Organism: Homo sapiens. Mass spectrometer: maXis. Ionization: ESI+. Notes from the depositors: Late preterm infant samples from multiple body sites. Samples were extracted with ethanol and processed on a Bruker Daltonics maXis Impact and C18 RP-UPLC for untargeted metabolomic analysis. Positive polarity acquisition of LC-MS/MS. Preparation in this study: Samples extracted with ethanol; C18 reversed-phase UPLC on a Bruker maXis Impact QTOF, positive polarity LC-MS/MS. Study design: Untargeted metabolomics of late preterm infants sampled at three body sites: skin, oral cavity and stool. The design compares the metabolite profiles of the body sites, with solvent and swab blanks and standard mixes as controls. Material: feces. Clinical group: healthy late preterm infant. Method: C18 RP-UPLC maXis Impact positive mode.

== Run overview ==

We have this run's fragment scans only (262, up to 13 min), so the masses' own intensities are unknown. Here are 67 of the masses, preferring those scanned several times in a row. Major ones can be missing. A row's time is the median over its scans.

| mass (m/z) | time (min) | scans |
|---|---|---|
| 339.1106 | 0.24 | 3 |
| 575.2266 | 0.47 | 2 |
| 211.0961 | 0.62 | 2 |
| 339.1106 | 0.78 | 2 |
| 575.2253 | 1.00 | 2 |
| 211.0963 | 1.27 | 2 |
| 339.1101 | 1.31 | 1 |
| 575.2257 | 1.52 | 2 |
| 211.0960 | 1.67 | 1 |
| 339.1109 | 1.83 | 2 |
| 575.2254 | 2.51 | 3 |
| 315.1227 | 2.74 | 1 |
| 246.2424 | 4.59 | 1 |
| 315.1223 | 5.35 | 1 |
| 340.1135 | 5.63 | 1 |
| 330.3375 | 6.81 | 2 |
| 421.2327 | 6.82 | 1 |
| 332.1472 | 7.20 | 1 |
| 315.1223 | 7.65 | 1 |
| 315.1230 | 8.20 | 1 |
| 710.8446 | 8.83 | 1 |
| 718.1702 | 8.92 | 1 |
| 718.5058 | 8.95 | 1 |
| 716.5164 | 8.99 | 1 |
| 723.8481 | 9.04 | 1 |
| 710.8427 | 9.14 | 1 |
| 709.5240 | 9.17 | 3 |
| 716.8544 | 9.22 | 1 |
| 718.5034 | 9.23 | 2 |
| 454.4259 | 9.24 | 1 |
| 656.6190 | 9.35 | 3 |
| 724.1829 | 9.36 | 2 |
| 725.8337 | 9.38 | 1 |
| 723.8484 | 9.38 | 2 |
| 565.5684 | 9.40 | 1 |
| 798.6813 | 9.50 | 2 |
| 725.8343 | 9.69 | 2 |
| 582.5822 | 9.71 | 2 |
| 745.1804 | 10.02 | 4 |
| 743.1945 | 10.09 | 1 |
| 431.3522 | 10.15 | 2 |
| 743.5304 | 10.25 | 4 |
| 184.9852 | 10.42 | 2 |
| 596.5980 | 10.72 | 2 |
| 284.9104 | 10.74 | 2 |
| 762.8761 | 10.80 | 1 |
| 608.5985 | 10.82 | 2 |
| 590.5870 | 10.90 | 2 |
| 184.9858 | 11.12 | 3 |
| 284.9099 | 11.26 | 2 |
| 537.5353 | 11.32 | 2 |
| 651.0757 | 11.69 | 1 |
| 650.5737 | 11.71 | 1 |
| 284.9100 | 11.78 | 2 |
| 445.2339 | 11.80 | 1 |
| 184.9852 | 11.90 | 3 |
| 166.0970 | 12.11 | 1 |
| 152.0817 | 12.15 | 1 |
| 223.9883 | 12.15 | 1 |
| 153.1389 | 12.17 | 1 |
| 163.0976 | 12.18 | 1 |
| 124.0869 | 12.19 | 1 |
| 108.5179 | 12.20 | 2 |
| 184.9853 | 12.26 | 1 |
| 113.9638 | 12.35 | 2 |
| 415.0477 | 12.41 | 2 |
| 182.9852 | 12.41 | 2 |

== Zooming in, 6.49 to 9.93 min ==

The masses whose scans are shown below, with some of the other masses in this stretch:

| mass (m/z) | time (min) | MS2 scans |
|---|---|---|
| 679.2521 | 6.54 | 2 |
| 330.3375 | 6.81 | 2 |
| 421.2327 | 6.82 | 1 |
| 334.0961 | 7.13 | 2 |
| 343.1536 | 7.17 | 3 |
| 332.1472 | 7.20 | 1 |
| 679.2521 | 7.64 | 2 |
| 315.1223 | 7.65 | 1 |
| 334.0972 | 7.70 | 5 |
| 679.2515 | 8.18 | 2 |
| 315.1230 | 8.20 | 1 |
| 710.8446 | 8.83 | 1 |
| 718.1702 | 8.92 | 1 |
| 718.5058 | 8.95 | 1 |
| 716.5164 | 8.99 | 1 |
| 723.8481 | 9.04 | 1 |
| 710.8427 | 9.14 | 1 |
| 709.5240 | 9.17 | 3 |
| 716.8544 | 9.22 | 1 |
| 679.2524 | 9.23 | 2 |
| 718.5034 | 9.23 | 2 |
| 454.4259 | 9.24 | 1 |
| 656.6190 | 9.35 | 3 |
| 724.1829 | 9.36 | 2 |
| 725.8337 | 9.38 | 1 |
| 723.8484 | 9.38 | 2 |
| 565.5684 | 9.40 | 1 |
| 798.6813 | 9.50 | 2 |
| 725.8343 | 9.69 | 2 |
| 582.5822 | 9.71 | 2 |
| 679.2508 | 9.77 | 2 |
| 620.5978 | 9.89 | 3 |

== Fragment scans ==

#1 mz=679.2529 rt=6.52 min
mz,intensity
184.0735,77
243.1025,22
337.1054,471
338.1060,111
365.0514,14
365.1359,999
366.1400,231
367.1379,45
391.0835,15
C38H40NaO10+; most likely C19H20O5 as [2M+Na]+. No structure assigned. Another ion of the same compound would help confirm this.

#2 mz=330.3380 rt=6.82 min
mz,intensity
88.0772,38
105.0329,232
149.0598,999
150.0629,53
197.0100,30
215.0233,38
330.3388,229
Ion formula C20H44NO2+; adduct and structure open.

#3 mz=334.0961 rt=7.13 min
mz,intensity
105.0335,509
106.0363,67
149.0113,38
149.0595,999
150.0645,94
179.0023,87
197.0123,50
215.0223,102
Tentative formulas, best first: C15H17N3O4P+, score 0.10.

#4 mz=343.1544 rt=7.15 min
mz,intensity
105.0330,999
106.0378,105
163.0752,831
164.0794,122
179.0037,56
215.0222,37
[M+H]+ of C20H22O5; best candidate, uncertain: Di(propylene glycol) dibenzoate, CC(COCC(C)OC(=O)c1ccccc1)OC(=O)c1ccccc1. Likely class: Benzene and substituted derivatives.
Chance of each structure for C20H22O5 [M+H]+: Di(propylene glycol) dibenzoate, CC(COCC(C)OC(=O)c1ccccc1)OC(=O)c1ccccc1 60% | 2-(2-benzoyloxypropoxy)propyl benzoate, CC(COC(=O)c1ccccc1)OCC(C)OC(=O)c1ccccc1 11% | 3-(3-benzoyloxypropoxy)propyl benzoate, O=C(OCCCOCCCOC(=O)c1ccccc1)c1ccccc1 10% | 2-(1-benzoyloxypropan-2-yloxy)propyl benzoate, CC(COC(=O)c1ccccc1)OC(C)COC(=O)c1ccccc1 9% | other 10%
Annotated peaks: 163.0752 C10H11O2+ | 105.0330 C7H5O+

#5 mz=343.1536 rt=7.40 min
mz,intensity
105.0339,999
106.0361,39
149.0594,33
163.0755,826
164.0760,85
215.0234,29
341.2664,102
[M+H]+ of C20H22O5; best candidate, uncertain: Di(propylene glycol) dibenzoate, CC(COCC(C)OC(=O)c1ccccc1)OC(=O)c1ccccc1. Likely class: Benzene and substituted derivatives.
Chance of each structure for C20H22O5 [M+H]+: Di(propylene glycol) dibenzoate, CC(COCC(C)OC(=O)c1ccccc1)OC(=O)c1ccccc1 60% | 2-(2-benzoyloxypropoxy)propyl benzoate, CC(COC(=O)c1ccccc1)OCC(C)OC(=O)c1ccccc1 11% | 3-(3-benzoyloxypropoxy)propyl benzoate, O=C(OCCCOCCCOC(=O)c1ccccc1)c1ccccc1 10% | 2-(1-benzoyloxypropan-2-yloxy)propyl benzoate, CC(COC(=O)c1ccccc1)OC(C)COC(=O)c1ccccc1 9% | other 10%
Annotated peaks: 163.0755 C10H11O2+ | 105.0339 C7H5O+

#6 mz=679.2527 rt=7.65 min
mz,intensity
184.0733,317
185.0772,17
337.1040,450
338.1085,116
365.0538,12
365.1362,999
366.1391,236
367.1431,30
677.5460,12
Tentative formulas, best first: C40H39O10+, score 0.16.

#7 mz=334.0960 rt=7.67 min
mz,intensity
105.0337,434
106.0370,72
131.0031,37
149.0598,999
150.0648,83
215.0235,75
Not annotated.

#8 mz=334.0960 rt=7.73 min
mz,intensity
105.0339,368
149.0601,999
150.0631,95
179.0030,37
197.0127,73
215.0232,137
Tentative formulas, best first: C15H17N3O4P+, score 0.09.

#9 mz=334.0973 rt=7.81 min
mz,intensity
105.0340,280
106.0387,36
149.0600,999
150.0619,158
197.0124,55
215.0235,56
No annotation.

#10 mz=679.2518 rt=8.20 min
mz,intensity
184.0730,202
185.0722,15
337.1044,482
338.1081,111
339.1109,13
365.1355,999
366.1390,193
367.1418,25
Tentative formulas, best first: C40H39O10+, score 0.13.

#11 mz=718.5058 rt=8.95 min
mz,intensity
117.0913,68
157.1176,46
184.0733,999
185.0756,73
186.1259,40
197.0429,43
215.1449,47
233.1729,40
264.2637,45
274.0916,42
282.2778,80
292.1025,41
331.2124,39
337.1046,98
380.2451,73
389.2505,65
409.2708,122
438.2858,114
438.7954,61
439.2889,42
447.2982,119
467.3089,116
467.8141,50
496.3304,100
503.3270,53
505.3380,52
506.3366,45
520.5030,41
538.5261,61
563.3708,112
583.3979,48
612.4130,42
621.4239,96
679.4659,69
Tentative composition C38H73NO9P+.
Annotated peaks: 583.3979 C29H60O9P+ | 563.3708 C29H56O8P+ | 438.2858 C24H40NO6+ | 409.2708 C20H42O6P+ | 380.2451 C21H34NO5+ | 282.2778 C18H36NO+ | 233.1729 C12H25O4+ | 215.1449 C15H19O+ | 197.0429 C9H9O5+ | 184.0733 C5H15NO4P+ | 117.0913 C6H13O2+

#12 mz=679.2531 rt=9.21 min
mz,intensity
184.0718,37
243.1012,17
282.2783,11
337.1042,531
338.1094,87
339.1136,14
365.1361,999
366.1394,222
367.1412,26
Tentative formulas, best first: C40H39O10+, score 0.17.

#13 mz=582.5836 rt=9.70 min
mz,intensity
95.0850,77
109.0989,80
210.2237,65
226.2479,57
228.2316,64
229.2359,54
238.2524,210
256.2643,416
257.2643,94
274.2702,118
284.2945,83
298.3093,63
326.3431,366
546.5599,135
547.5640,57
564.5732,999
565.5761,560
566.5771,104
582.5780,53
A weak lead: Cer 37:0;O2, C37H75NO3, [M+H]+.
Annotated peaks: 582.5780 C37H76NO3+ (precursor) | 564.5732 C37H74NO2+ (H2O lost) | 546.5599 C37H72NO+ (2 H2O lost) | 326.3431 C21H44NO+ | 298.3093 C19H40NO+ | 284.2945 C18H38NO+ | 256.2643 C16H34NO+ | 238.2524 C16H32N+ | 228.2316 C14H30NO+ | 210.2237 C14H28N+ | 95.0850 C7H11+

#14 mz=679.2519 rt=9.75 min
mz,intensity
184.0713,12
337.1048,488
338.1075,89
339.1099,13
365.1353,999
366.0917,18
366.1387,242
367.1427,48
Tentative formulas, best first: C40H39O10+, score 0.13.

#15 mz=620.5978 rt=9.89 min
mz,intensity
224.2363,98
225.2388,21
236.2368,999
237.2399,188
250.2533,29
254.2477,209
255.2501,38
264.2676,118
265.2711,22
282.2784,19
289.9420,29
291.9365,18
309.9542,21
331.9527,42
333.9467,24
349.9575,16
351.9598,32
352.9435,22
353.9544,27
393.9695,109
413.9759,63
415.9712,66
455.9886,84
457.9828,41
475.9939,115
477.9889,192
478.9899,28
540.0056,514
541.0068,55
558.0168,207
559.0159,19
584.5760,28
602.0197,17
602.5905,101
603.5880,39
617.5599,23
A weak lead: Cer 40:2;O2, C40H77NO3, [M+H]+.
Annotated peaks: 602.5905 C40H76NO2+ (H2O lost) | 264.2676 C18H34N+ | 254.2477 C16H32NO+ | 236.2368 C16H30N+ | 224.2363 C15H30N+

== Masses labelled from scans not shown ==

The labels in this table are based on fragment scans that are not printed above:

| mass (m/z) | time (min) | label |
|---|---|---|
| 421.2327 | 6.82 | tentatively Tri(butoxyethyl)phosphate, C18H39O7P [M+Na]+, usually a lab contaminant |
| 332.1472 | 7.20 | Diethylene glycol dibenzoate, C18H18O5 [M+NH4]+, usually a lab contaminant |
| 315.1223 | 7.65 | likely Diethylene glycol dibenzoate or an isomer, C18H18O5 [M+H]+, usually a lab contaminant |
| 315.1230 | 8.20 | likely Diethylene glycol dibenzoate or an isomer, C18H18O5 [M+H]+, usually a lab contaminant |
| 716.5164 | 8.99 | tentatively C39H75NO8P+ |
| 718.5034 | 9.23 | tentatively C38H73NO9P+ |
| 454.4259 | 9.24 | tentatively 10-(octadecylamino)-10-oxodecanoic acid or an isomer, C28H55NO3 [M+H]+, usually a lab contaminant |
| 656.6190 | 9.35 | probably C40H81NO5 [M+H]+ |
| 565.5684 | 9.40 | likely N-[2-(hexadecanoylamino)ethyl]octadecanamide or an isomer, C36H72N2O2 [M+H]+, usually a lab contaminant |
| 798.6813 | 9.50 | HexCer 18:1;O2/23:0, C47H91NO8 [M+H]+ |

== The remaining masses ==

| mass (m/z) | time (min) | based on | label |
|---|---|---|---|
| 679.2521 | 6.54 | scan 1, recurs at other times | probably C19H20O5 [2M+Na]+ (perhaps background, or a peak's tail) |
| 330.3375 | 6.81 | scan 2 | probably C20H44NO2+ |
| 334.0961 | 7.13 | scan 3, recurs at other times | no label (perhaps background, or a peak's tail) |
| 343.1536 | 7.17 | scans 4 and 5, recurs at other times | tentatively Di(propylene glycol) dibenzoate, C20H22O5 [M+H]+, usually a lab contaminant (perhaps background, or a peak's tail) |
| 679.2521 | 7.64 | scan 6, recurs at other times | no label (perhaps background, or a peak's tail) |
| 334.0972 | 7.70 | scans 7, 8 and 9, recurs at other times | no label (perhaps background, or a peak's tail) |
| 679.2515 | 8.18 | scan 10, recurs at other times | no label (perhaps background, or a peak's tail) |
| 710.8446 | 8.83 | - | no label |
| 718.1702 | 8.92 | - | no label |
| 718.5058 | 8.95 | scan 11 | tentatively C38H73NO9P+ |
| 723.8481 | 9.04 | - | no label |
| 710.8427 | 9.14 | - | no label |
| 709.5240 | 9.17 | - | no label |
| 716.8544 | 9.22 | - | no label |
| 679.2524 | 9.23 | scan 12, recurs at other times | no label (perhaps background, or a peak's tail) |
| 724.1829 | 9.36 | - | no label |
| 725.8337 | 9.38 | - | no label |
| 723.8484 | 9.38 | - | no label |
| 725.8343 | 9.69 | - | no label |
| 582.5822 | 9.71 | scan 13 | tentatively Cer 37:0;O2, C37H75NO3 [M+H]+ |
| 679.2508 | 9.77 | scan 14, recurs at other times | no label (perhaps background, or a peak's tail) |
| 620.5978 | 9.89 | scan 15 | tentatively Cer 40:2;O2, C40H77NO3 [M+H]+ |